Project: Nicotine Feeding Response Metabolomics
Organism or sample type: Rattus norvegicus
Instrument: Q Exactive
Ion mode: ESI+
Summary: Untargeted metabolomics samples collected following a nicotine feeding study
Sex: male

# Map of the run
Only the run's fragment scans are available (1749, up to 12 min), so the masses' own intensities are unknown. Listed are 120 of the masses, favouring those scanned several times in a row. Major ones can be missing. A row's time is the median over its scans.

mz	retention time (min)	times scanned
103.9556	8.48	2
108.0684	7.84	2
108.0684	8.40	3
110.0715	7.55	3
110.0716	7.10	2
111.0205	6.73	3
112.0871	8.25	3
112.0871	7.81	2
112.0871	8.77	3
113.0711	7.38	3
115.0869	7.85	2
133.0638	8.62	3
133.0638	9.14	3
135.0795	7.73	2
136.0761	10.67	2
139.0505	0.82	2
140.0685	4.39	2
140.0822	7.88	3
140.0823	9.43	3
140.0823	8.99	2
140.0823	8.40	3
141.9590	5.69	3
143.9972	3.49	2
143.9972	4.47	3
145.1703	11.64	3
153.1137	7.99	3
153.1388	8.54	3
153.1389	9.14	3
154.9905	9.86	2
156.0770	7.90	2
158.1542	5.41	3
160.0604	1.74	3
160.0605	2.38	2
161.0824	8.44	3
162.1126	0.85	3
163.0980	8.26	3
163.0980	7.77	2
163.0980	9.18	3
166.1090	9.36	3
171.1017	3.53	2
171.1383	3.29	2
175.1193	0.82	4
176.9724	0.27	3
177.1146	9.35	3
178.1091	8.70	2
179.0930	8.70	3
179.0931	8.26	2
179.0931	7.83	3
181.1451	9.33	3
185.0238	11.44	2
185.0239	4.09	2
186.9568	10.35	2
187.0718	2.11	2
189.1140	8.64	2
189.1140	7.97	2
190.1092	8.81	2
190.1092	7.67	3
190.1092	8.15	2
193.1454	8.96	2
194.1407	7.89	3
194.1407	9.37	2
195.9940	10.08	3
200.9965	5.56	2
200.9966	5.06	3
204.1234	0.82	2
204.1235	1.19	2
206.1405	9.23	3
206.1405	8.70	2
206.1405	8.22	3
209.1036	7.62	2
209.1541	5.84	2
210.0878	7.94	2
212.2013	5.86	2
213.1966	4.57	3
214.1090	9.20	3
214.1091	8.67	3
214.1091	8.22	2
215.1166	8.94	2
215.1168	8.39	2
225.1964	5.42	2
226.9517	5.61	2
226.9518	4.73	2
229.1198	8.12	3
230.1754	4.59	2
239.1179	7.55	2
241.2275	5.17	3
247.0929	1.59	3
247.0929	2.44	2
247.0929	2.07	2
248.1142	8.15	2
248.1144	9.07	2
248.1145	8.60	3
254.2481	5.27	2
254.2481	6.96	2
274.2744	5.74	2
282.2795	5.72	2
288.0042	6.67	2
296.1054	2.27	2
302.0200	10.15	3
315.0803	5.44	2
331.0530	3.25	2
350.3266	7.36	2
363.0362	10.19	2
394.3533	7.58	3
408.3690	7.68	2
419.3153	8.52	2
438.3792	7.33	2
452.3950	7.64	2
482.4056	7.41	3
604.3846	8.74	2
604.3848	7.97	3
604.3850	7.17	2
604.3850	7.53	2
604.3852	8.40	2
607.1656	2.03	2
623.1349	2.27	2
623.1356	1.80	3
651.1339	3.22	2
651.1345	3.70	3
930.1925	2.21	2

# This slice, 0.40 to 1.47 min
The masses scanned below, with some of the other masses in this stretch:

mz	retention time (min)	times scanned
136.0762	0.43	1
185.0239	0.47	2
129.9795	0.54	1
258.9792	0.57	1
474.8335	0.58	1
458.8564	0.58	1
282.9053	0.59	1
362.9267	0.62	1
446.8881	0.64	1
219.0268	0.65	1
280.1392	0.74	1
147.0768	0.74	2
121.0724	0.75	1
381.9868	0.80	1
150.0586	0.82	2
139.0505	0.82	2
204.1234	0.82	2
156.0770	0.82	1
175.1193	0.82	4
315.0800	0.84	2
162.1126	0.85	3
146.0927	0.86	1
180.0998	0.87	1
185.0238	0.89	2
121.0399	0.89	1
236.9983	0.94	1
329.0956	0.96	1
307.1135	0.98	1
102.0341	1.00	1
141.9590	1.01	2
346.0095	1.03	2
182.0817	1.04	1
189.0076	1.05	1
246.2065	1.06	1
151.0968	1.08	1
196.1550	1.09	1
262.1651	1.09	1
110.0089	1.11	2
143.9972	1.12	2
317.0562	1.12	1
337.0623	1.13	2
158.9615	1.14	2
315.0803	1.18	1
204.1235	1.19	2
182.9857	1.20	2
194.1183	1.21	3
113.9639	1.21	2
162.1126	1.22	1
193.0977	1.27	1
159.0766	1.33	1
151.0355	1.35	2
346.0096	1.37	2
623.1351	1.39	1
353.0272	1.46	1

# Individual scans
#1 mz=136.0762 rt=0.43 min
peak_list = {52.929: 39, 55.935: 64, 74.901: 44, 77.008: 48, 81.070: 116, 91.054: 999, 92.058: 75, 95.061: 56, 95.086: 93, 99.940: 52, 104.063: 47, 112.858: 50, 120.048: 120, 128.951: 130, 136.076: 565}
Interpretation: Ion formula probably C8H10NO+. This spectrum alone may not be enough to confirm it.
Annotated peaks: 81.070 C6H9+; 91.054 C7H7+; 136.076 C8H10NO+ (precursor)

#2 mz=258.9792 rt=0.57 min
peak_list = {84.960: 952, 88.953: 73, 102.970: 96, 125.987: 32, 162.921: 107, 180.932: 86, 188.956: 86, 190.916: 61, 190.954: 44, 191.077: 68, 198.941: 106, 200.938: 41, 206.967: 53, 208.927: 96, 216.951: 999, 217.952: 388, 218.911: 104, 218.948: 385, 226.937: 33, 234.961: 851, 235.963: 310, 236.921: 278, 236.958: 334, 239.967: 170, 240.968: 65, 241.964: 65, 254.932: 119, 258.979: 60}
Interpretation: Likely inorganic or metal-containing ion.

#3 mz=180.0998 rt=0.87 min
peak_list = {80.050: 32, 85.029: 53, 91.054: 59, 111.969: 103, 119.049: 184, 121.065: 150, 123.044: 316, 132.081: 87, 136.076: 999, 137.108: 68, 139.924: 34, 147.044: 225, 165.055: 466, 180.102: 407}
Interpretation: Composition C8H15NNaO2+; not identified further. This ion alone may not settle the call.

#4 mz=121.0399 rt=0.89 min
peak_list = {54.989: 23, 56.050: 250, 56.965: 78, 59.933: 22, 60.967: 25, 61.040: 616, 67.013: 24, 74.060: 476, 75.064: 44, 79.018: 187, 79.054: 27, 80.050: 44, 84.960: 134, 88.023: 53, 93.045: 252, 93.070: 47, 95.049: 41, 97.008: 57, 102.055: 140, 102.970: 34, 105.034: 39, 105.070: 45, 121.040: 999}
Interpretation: Ion formula probably C6H5N2O+.

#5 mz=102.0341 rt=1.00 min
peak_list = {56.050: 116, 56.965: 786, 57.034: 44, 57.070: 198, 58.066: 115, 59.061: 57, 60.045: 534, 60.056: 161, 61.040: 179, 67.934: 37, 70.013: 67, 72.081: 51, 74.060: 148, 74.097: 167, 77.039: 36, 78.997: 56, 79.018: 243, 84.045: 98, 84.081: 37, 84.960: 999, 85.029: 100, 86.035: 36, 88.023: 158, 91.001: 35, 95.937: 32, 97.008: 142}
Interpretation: No formula scored well. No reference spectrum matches.

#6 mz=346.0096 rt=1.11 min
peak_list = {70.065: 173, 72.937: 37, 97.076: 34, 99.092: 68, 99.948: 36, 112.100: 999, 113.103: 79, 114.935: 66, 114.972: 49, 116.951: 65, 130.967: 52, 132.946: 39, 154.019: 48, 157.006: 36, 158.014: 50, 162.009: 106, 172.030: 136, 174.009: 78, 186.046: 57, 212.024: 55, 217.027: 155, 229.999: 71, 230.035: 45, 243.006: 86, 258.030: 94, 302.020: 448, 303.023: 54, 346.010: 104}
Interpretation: Precursor loses CO2 to 302.020. Low-mass fragments fit 99.092 C5H11N2+, 70.065 C4H8N+. Often a marker: 70.065 (proline immonium); isomers are possible. No formula scored well. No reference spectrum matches.

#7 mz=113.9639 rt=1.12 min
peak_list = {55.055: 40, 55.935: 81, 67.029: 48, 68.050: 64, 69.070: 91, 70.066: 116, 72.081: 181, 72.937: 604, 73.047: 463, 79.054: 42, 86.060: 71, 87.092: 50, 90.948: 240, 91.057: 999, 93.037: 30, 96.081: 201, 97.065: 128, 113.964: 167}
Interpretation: No formula scored well. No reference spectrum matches.

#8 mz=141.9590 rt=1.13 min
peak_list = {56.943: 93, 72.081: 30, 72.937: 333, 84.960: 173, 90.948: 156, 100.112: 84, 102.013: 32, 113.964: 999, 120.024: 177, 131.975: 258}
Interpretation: Likely inorganic or metal-containing ion.

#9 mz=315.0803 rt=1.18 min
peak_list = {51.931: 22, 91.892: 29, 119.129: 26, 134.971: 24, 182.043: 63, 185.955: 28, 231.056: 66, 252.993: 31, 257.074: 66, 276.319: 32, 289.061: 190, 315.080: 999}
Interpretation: Composition C10H16N2NaO8+; not identified further. A better scan would help confirm this.

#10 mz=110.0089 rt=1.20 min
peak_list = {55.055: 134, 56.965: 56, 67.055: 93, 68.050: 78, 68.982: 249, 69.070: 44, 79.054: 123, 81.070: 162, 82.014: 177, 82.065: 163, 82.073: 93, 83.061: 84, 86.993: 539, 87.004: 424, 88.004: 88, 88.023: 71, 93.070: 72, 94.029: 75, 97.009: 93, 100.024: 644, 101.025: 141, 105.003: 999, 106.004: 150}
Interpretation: Probably not a sample metabolite as such: magnesium adduct ion, MgC3H4NO2+.

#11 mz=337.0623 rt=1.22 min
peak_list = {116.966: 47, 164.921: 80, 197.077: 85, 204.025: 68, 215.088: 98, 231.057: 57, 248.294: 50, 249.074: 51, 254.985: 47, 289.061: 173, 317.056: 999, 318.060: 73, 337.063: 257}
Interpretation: Precursor loses HF to 317.056. Formula candidates: C16H12F3N2OS+ 0.08. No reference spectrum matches.

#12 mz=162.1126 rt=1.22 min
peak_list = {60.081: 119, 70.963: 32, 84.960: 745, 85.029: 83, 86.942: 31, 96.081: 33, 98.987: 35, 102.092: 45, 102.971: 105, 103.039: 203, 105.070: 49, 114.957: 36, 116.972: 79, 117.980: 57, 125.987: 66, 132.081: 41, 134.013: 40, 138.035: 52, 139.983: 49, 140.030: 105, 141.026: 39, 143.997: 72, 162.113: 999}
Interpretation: Composition C7H16NO3+; not identified further.

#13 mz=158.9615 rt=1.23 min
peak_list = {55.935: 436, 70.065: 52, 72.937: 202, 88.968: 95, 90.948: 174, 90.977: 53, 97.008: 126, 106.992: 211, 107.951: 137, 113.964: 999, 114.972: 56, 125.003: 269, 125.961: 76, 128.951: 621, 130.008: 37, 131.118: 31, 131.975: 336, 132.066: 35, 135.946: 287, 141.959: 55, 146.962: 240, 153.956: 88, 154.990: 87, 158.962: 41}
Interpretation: Likely salt cluster ion.

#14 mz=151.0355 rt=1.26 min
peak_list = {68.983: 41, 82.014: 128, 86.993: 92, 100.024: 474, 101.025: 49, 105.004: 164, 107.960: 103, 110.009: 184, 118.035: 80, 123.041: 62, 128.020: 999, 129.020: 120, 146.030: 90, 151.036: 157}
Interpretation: Probably not a sample metabolite as such: magnesium adduct ion, MgC5H7N2O2+.

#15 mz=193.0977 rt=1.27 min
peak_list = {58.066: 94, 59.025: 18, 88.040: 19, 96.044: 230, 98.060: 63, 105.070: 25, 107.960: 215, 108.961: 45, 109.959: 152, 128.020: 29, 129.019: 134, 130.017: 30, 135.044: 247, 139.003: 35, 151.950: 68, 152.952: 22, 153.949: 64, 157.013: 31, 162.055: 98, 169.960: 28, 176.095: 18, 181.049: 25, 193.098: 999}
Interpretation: Precursor loses CH5N to 162.055. Low-mass fragments fit 105.070 C8H9+, 98.060 C5H8NO+, 96.044 C5H6NO+, 88.040 C3H6NO2+, 58.066 C3H8N+. No formula scored well. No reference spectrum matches.

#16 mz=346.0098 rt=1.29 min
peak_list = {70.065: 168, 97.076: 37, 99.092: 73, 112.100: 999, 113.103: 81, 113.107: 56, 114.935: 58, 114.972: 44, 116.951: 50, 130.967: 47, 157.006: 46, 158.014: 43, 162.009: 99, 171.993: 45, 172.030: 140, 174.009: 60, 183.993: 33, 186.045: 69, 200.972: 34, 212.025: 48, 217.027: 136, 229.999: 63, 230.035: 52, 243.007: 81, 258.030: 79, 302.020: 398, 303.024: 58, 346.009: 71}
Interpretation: Precursor loses CO2 to 302.020. Low-mass fragments fit 113.107 C6H13N2+, 99.092 C5H11N2+, 70.065 C4H8N+. Often a marker: 70.065 (proline immonium); isomers are possible. No formula scored well. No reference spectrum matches.

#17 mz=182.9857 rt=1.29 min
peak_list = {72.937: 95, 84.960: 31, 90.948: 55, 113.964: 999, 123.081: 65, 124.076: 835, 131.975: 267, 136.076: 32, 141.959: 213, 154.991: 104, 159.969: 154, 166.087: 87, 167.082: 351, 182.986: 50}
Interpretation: Likely inorganic or metal-containing ion.

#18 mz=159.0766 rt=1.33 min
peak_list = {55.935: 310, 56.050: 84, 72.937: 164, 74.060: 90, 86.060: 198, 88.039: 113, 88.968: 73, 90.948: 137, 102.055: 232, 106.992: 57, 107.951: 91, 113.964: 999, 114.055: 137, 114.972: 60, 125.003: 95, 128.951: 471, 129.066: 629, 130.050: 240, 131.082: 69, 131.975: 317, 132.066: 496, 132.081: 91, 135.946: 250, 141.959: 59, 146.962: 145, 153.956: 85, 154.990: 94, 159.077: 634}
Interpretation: Composition C6H11N2O3+; not identified further. A better scan would help confirm this. Some main peaks are unassigned, so the spectrum may be mixed.

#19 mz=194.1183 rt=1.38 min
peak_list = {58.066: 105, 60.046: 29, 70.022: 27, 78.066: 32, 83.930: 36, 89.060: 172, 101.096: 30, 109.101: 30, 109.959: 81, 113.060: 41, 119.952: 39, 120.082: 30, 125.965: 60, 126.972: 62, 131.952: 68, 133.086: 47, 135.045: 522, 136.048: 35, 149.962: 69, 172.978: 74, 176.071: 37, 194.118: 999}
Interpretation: Ion formula probably C11H16NO2+.
Annotated peaks: 58.066 C3H8N+; 101.096 C6H13O+; 109.101 C8H13+; 113.060 C6H9O2+; 120.082 C8H10N+; 135.045 C8H7O2+; 194.118 C11H16NO2+ (precursor)
Ranked candidates for C11H16NO2 [M]+: (3-carboxyphenyl)methyl-trimethylazanium, C[N+](C)(C)Cc1cccc(C(=O)O)c1 (0.47); (4-carboxyphenyl)methyl-trimethylazanium, C[N+](C)(C)Cc1ccc(C(=O)O)cc1 (0.05); something else (0.48)

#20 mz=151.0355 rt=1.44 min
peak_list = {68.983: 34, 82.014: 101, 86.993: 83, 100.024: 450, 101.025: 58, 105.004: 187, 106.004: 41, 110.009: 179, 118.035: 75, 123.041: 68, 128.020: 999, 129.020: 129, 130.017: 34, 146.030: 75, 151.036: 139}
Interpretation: Probably not a sample metabolite as such: magnesium adduct ion, MgC5H7N2O2+.

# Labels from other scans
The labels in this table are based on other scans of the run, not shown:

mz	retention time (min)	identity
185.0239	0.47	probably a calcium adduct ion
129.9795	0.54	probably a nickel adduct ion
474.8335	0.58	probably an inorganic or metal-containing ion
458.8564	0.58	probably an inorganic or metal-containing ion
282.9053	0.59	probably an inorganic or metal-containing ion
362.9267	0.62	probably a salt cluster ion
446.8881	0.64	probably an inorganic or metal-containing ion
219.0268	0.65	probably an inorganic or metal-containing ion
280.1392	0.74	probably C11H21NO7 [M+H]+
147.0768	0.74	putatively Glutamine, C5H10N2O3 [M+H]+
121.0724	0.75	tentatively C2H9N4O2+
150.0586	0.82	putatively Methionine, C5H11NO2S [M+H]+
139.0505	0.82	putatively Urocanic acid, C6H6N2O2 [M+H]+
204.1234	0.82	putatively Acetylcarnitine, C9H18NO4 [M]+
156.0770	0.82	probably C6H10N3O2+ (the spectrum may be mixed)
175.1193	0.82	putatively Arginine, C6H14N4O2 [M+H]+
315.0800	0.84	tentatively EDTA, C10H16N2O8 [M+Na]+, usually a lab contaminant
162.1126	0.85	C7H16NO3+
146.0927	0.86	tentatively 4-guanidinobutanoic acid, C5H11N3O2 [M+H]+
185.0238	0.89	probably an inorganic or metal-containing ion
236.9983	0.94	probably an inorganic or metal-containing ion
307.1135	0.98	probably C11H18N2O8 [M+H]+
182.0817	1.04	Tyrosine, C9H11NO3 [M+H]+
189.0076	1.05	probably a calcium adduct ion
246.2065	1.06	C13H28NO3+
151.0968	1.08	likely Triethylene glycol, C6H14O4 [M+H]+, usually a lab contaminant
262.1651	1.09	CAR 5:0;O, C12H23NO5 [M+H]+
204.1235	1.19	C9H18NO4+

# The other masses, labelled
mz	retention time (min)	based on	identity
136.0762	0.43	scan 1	tentatively C8H10NO+
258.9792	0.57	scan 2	probably an inorganic or metal-containing ion
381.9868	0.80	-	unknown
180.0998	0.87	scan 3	probably C8H15NNaO2+
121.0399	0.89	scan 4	tentatively C6H5N2O+
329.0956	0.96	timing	probably [M+Na]+ of the molecule that gives 307.1135 (C11H18N2O8)
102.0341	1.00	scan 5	unknown
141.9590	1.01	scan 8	probably an inorganic or metal-containing ion
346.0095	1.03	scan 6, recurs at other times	unknown (perhaps background, or a peak's tail)
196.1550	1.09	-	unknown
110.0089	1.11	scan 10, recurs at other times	probably a magnesium adduct ion (perhaps background, or a peak's tail)
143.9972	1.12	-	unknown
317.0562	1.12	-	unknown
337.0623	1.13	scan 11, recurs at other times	unknown (perhaps background, or a peak's tail)
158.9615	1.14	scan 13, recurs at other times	probably a salt cluster ion (perhaps background, or a peak's tail)
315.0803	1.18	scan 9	probably C10H16N2NaO8+
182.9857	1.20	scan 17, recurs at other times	probably an inorganic or metal-containing ion (perhaps background, or a peak's tail)
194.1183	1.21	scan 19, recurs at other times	tentatively C11H16NO2+ (perhaps background, or a peak's tail)
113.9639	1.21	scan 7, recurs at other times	unknown (perhaps background, or a peak's tail)
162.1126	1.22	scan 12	probably C7H16NO3+
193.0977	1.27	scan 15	unknown
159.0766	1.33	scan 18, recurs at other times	probably C6H11N2O3+ (the spectrum may be mixed) (perhaps background, or a peak's tail)
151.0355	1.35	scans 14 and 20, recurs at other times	probably a magnesium adduct ion (perhaps background, or a peak's tail)
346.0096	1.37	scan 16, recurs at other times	unknown (perhaps background, or a peak's tail)
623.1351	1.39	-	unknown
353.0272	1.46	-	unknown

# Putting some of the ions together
- At 0.98 min, 2 masses probably come from one molecule, C11H18N2O8: 307.1135 [M+H]+ and 329.0956 [M+Na]+.